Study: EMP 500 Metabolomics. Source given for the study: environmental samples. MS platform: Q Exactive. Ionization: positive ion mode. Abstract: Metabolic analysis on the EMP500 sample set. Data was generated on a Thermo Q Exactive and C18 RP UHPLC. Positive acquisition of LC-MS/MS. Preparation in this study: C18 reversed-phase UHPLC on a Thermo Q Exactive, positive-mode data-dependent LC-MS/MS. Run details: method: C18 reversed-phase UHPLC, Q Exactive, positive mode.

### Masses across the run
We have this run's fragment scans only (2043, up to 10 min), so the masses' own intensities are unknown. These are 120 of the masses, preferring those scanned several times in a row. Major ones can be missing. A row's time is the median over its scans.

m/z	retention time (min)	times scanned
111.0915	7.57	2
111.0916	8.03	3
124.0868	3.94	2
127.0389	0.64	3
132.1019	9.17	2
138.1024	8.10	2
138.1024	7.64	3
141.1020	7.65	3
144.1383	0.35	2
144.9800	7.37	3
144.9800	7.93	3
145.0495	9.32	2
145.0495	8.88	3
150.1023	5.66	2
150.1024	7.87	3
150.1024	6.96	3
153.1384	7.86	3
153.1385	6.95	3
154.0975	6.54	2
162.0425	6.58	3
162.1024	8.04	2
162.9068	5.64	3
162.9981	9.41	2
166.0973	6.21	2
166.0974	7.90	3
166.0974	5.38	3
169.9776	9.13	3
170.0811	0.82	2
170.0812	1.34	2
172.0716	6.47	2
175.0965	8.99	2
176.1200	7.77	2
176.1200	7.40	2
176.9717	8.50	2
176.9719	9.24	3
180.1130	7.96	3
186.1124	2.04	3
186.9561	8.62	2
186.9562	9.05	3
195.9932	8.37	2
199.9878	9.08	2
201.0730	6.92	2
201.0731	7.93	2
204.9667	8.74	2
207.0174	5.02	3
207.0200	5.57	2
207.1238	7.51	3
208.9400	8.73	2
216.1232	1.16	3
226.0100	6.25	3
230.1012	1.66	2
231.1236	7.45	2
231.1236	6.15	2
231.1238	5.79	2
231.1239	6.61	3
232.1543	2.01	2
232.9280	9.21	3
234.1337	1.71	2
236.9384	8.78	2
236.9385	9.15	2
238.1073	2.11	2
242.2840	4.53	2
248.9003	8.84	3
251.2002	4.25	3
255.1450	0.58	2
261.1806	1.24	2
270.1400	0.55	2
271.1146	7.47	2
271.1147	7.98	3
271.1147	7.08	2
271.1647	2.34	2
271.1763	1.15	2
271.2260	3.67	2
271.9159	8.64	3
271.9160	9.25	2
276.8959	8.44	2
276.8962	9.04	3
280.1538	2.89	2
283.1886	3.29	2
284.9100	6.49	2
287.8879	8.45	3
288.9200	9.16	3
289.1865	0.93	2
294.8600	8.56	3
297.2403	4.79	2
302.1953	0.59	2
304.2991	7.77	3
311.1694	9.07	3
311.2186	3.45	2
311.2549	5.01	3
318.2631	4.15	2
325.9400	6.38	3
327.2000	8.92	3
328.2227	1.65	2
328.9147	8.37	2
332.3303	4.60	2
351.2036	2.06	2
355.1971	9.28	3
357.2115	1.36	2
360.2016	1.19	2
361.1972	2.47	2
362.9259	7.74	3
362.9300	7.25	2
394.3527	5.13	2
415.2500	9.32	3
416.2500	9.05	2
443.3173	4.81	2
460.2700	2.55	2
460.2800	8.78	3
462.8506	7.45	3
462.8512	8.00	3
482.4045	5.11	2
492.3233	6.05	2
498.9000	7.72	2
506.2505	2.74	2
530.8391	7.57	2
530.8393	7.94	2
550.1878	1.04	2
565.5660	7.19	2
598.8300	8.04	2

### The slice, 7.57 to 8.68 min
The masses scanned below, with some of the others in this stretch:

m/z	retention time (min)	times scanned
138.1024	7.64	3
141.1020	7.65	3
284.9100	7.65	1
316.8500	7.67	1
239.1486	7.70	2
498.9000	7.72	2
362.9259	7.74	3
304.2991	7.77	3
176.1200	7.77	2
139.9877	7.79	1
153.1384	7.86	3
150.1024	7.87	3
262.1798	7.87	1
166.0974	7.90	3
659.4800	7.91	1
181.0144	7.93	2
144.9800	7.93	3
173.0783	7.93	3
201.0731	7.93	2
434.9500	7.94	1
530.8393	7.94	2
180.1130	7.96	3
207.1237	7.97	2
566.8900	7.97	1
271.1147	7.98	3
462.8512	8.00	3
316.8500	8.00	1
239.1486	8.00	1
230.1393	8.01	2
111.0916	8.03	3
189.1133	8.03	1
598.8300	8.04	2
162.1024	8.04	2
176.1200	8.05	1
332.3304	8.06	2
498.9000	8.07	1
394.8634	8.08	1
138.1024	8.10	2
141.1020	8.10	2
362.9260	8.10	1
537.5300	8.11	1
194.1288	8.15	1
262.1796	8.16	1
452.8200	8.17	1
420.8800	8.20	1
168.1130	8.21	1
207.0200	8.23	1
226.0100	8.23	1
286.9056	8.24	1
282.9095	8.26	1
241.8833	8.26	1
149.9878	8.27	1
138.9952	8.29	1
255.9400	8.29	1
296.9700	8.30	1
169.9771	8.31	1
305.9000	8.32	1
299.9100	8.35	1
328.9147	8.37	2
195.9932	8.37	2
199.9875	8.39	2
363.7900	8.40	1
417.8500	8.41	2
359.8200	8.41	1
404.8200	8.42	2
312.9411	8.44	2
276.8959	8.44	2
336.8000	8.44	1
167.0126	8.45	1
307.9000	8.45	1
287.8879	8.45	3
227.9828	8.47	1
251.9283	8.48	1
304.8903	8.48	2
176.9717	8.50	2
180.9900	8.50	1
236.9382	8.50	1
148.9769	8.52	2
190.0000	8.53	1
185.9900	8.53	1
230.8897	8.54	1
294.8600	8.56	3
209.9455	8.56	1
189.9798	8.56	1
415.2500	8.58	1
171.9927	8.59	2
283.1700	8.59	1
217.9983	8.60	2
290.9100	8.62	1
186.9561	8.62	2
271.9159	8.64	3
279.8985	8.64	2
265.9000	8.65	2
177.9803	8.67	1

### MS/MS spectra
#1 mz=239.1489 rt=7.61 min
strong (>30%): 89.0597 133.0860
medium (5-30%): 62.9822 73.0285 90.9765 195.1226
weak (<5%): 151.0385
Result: [M+H]+ of C10H22O6, probably pentaethylene glycol, OCCOCCOCCOCCOCCO. Class: Organooxygen compounds.
Peak formulas, by exact mass:
m/z 73.0285 C3H5O2+
m/z 89.0597 C4H9O2+ from *CCOCCO
m/z 133.0860 C6H13O3+ from *CCOCCOCCO
m/z 195.1226 C8H19O5+ loss of C2H4O
Chance of each structure for C10H22O6 [M+H]+:
pentaethylene glycol, OCCOCCOCCOCCOCCO (86%)
not listed (14%)

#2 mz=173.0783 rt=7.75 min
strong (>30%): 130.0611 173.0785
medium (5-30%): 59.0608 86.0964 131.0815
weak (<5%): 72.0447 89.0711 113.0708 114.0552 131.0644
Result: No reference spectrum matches. No formula scored well. Low-mass fragments fit 131.0815 C5H11N2O2+, 114.0552 C5H8NO2+, 113.0708 C5H9N2O+.

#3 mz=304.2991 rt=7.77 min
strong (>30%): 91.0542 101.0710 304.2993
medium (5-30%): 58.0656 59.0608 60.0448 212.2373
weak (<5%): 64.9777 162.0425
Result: Composition C21H38N+; not identified further. Class: Benzene and substituted derivatives.
Peak formulas, by exact mass:
m/z 58.0656 C3H8N+
m/z 91.0542 C7H7+
m/z 212.2373 C14H30N+ loss of C7H8
m/z 304.2993 C21H38N+ precursor

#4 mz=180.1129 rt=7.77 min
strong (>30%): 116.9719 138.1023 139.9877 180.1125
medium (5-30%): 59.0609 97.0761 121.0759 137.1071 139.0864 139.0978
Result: C9H14N3O+; most likely C9H13N3O as [M+H]+. No structure assigned.

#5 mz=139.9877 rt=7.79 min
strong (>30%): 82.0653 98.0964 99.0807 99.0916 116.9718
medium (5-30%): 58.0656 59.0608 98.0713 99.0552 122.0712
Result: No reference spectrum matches. No formula scored well.

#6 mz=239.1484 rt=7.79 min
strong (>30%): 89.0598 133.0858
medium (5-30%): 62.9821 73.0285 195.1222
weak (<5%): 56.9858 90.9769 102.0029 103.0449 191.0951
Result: [M+H]+ of C10H22O6, probably pentaethylene glycol, OCCOCCOCCOCCOCCO.
Peak formulas, by exact mass:
m/z 73.0285 C3H5O2+
m/z 89.0598 C4H9O2+ from *CCOCCO
m/z 133.0858 C6H13O3+ from *CCOCCOCCO
m/z 195.1222 C8H19O5+ loss of C2H4O
Chance of each structure for C10H22O6 [M+H]+:
pentaethylene glycol, OCCOCCOCCOCCOCCO (89%)
not listed (11%)

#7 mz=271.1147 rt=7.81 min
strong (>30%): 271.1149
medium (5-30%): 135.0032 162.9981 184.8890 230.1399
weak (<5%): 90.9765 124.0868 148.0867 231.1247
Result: Reads as inorganic or metal-containing ion. A better scan would help confirm this.

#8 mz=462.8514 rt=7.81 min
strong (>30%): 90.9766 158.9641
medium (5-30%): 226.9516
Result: Probably not a sample metabolite as such: salt cluster ion, C4H8O10Cl2Na6K+.

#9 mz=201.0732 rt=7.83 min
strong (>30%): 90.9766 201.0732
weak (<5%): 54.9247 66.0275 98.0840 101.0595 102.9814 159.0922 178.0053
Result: Ion formula probably C7H14NaO5+. A better scan would help confirm this.

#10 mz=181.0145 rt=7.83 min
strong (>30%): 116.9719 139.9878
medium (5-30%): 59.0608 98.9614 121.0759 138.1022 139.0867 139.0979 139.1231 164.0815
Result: Probably not a sample metabolite as such: nickel adduct ion, NiC6H9N3+.

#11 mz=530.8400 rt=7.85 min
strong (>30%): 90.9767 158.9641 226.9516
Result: Probably not a sample metabolite as such: salt cluster ion, C5H9O12Cl2Na7K+.

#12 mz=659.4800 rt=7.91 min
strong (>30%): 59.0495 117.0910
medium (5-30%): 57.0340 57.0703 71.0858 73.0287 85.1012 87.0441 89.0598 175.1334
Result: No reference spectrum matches. No formula scored well. Low-mass fragments fit 117.0910 C6H13O2+, 89.0598 C4H9O2+, 87.0441 C4H7O2+, 85.1012 C6H13+, 73.0287 C3H5O2+, 71.0858 C5H11+, 59.0495 C3H7O+, 57.0703 C4H9+, 57.0340 C3H5O+. Often a marker: 89.0598 (polyethylene glycol unit); isomers are possible.

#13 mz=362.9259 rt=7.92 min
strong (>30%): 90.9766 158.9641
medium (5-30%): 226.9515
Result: Reads as salt cluster ion.

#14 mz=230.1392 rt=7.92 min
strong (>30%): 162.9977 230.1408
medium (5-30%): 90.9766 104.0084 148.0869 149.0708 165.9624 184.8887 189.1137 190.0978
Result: Ion formula probably C12H16N5+. A better scan would help confirm this.

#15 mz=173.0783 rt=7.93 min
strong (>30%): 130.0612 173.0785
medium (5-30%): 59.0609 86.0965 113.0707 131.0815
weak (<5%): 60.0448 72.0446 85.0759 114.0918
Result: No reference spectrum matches. No formula scored well. Low-mass fragments fit 131.0815 C5H11N2O2+, 113.0707 C5H9N2O+.

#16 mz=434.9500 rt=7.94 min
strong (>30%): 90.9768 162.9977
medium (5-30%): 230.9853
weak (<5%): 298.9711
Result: Reads as inorganic or metal-containing ion.

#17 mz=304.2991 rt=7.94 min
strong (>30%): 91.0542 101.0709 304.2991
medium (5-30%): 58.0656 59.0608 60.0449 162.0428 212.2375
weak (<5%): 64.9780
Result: Composition C21H38N+; not identified further. Class: Benzene and substituted derivatives.
Peak formulas, by exact mass:
m/z 58.0656 C3H8N+
m/z 91.0542 C7H7+
m/z 212.2375 C14H30N+ loss of C7H8
m/z 304.2991 C21H38N+ precursor

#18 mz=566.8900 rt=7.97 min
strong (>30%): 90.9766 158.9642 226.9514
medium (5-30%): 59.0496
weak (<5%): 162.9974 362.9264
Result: Reads as salt cluster ion.

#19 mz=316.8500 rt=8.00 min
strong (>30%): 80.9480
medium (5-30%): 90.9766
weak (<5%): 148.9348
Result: Reads as inorganic or metal-containing ion.

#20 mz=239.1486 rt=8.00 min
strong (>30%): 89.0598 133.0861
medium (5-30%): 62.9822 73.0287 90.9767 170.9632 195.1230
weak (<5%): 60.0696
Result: [M+H]+ of C10H22O6, probably pentaethylene glycol, OCCOCCOCCOCCOCCO. Class: Organooxygen compounds.
Peak formulas, by exact mass:
m/z 73.0287 C3H5O2+
m/z 89.0598 C4H9O2+ from *CCOCCO
m/z 133.0861 C6H13O3+ from *CCOCCOCCO
m/z 195.1230 C8H19O5+ loss of C2H4O
Chance of each structure for C10H22O6 [M+H]+:
pentaethylene glycol, OCCOCCOCCOCCOCCO (86%)
not listed (14%)

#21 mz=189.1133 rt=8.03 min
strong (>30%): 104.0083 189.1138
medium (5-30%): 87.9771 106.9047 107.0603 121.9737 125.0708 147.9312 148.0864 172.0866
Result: Ion formula probably C10H13N4+.

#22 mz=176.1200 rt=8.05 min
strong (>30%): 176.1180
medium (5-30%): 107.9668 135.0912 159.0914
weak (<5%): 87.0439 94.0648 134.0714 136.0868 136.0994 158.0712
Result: Ion formula probably C10H14N3+.
Peak formulas, by exact mass:
m/z 94.0648 C6H8N+ loss of C4H6N2
m/z 134.0714 C7H8N3+ loss of C3H6
m/z 135.0912 C8H11N2+ loss of C2H3N
m/z 136.0868 C7H10N3+ loss of C3H4
m/z 136.0994 C8H12N2+•
m/z 159.0914 C10H11N2+ loss of NH3
m/z 176.1180 C10H14N3+ precursor

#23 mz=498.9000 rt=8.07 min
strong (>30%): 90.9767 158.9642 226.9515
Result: Reads as salt cluster ion.

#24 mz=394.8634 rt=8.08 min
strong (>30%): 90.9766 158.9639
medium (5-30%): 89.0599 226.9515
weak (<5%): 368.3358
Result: Reads as inorganic or metal-containing ion.

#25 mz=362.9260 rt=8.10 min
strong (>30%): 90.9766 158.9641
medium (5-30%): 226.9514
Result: Reads as salt cluster ion.

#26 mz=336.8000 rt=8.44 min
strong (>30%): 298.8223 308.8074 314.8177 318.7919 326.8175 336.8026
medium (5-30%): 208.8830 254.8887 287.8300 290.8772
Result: Reads as inorganic or metal-containing ion.

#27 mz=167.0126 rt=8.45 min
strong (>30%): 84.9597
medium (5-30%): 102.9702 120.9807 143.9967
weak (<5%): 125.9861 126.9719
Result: Reads as inorganic or metal-containing ion.

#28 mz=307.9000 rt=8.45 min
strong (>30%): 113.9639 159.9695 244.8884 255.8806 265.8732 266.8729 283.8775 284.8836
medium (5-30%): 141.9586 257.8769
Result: Reads as inorganic or metal-containing ion.

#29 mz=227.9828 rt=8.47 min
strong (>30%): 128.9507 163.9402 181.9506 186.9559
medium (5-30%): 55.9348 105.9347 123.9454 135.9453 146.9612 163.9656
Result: Reads as inorganic or metal-containing ion.

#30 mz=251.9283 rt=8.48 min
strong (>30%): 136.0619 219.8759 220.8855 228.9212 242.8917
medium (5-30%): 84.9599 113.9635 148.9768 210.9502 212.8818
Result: Reads as inorganic or metal-containing ion.

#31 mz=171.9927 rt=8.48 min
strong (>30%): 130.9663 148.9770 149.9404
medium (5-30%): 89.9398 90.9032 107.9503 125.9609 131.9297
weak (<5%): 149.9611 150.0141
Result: Reads as inorganic or metal-containing ion.

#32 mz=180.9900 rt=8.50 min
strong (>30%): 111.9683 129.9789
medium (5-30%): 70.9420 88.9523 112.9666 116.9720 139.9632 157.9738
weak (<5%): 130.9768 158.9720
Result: Reads as inorganic or metal-containing ion.

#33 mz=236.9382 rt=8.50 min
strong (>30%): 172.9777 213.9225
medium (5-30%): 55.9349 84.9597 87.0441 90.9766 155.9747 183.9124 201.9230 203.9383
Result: Reads as inorganic or metal-containing ion.

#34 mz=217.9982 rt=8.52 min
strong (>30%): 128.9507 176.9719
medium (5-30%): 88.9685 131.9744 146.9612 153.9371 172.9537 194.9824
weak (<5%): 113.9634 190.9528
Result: Reads as inorganic or metal-containing ion.

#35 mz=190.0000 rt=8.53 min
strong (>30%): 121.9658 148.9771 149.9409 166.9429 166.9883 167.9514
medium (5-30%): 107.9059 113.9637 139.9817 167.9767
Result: Reads as inorganic or metal-containing ion.

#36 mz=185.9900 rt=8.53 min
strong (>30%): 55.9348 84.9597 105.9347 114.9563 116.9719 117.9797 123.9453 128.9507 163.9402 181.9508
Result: Reads as inorganic or metal-containing ion.

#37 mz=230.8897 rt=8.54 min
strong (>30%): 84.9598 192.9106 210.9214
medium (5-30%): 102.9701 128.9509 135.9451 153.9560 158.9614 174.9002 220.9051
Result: Reads as inorganic or metal-containing ion.

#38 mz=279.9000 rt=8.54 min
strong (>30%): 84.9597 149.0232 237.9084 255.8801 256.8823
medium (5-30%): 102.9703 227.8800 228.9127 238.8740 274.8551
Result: Reads as inorganic or metal-containing ion.

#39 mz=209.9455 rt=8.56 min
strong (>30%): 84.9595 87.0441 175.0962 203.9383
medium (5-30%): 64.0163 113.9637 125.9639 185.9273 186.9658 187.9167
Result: Reads as inorganic or metal-containing ion. A better scan would help confirm this.

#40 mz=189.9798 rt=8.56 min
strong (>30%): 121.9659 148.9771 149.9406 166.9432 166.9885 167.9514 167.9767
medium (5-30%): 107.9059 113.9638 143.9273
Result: Reads as inorganic or metal-containing ion.

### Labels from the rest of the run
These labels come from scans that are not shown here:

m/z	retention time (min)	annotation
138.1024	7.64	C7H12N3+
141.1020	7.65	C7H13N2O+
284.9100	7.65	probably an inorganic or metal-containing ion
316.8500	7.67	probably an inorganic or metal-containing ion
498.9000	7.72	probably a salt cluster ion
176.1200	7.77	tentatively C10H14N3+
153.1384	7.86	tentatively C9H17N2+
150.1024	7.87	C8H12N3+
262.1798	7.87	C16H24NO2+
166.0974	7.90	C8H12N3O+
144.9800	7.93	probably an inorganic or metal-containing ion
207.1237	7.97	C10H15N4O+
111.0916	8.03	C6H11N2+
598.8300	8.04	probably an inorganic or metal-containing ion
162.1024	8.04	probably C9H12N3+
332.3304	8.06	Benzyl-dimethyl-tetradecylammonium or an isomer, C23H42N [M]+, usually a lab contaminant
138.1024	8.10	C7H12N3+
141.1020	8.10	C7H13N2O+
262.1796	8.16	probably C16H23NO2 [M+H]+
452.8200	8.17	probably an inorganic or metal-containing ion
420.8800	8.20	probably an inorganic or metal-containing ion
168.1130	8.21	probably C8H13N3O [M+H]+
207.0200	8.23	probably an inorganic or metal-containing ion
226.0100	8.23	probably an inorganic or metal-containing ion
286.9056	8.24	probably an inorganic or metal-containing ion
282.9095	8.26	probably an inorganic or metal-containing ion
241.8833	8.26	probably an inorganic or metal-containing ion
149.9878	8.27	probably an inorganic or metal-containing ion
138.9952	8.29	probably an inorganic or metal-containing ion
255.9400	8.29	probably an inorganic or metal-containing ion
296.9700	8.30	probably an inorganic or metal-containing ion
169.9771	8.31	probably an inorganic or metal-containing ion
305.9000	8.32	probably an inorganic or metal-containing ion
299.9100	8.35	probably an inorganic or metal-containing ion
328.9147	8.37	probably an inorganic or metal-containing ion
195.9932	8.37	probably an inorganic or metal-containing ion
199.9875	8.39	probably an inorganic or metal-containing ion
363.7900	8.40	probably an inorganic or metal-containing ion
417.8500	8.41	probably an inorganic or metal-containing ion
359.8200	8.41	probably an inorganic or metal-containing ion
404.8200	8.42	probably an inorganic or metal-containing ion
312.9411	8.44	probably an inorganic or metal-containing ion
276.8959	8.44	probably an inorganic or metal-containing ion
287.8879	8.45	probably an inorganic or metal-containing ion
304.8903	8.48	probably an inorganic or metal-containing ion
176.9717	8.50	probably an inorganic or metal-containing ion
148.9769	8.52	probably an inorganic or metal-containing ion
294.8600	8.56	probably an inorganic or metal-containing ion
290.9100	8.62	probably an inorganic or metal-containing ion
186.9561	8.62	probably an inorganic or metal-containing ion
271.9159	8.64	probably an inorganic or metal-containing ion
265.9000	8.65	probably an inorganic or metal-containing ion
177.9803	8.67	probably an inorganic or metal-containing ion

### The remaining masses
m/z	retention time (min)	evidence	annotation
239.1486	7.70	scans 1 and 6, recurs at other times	likely pentaethylene glycol, C10H22O6 [M+H]+, usually a lab contaminant (perhaps background, or a peak's tail)
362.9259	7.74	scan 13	probably a salt cluster ion
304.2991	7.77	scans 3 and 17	C21H38N+
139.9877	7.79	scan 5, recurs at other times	unknown (perhaps background, or a peak's tail)
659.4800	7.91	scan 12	unknown
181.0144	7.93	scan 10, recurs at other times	probably a nickel adduct ion (perhaps background, or a peak's tail)
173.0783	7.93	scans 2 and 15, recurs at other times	unknown (perhaps background, or a peak's tail)
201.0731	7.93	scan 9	tentatively C7H14NaO5+
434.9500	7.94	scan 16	probably an inorganic or metal-containing ion
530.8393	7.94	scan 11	probably a salt cluster ion
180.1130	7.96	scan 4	probably C9H13N3O [M+H]+
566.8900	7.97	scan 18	probably a salt cluster ion
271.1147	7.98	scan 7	probably an inorganic or metal-containing ion
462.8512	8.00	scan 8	probably a salt cluster ion
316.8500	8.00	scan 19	probably an inorganic or metal-containing ion
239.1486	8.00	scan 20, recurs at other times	likely pentaethylene glycol, C10H22O6 [M+H]+, usually a lab contaminant (perhaps background, or a peak's tail)
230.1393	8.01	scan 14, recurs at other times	tentatively C12H16N5+ (perhaps background, or a peak's tail)
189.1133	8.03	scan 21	tentatively C10H13N4+
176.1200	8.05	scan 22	tentatively C10H14N3+
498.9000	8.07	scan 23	probably a salt cluster ion
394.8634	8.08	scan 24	probably an inorganic or metal-containing ion
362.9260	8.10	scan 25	probably a salt cluster ion
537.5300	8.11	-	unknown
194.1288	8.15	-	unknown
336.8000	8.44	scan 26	probably an inorganic or metal-containing ion
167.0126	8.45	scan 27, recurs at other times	probably an inorganic or metal-containing ion (perhaps background, or a peak's tail)
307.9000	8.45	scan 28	probably an inorganic or metal-containing ion
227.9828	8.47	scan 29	probably an inorganic or metal-containing ion
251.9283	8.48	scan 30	probably an inorganic or metal-containing ion
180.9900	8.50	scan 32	probably an inorganic or metal-containing ion
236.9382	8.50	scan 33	probably an inorganic or metal-containing ion
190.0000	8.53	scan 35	probably an inorganic or metal-containing ion
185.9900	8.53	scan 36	probably an inorganic or metal-containing ion
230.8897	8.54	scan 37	probably an inorganic or metal-containing ion
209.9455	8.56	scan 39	probably an inorganic or metal-containing ion
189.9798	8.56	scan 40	probably an inorganic or metal-containing ion
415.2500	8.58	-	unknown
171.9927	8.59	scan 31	probably an inorganic or metal-containing ion
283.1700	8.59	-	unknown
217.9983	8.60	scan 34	probably an inorganic or metal-containing ion
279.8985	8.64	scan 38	probably an inorganic or metal-containing ion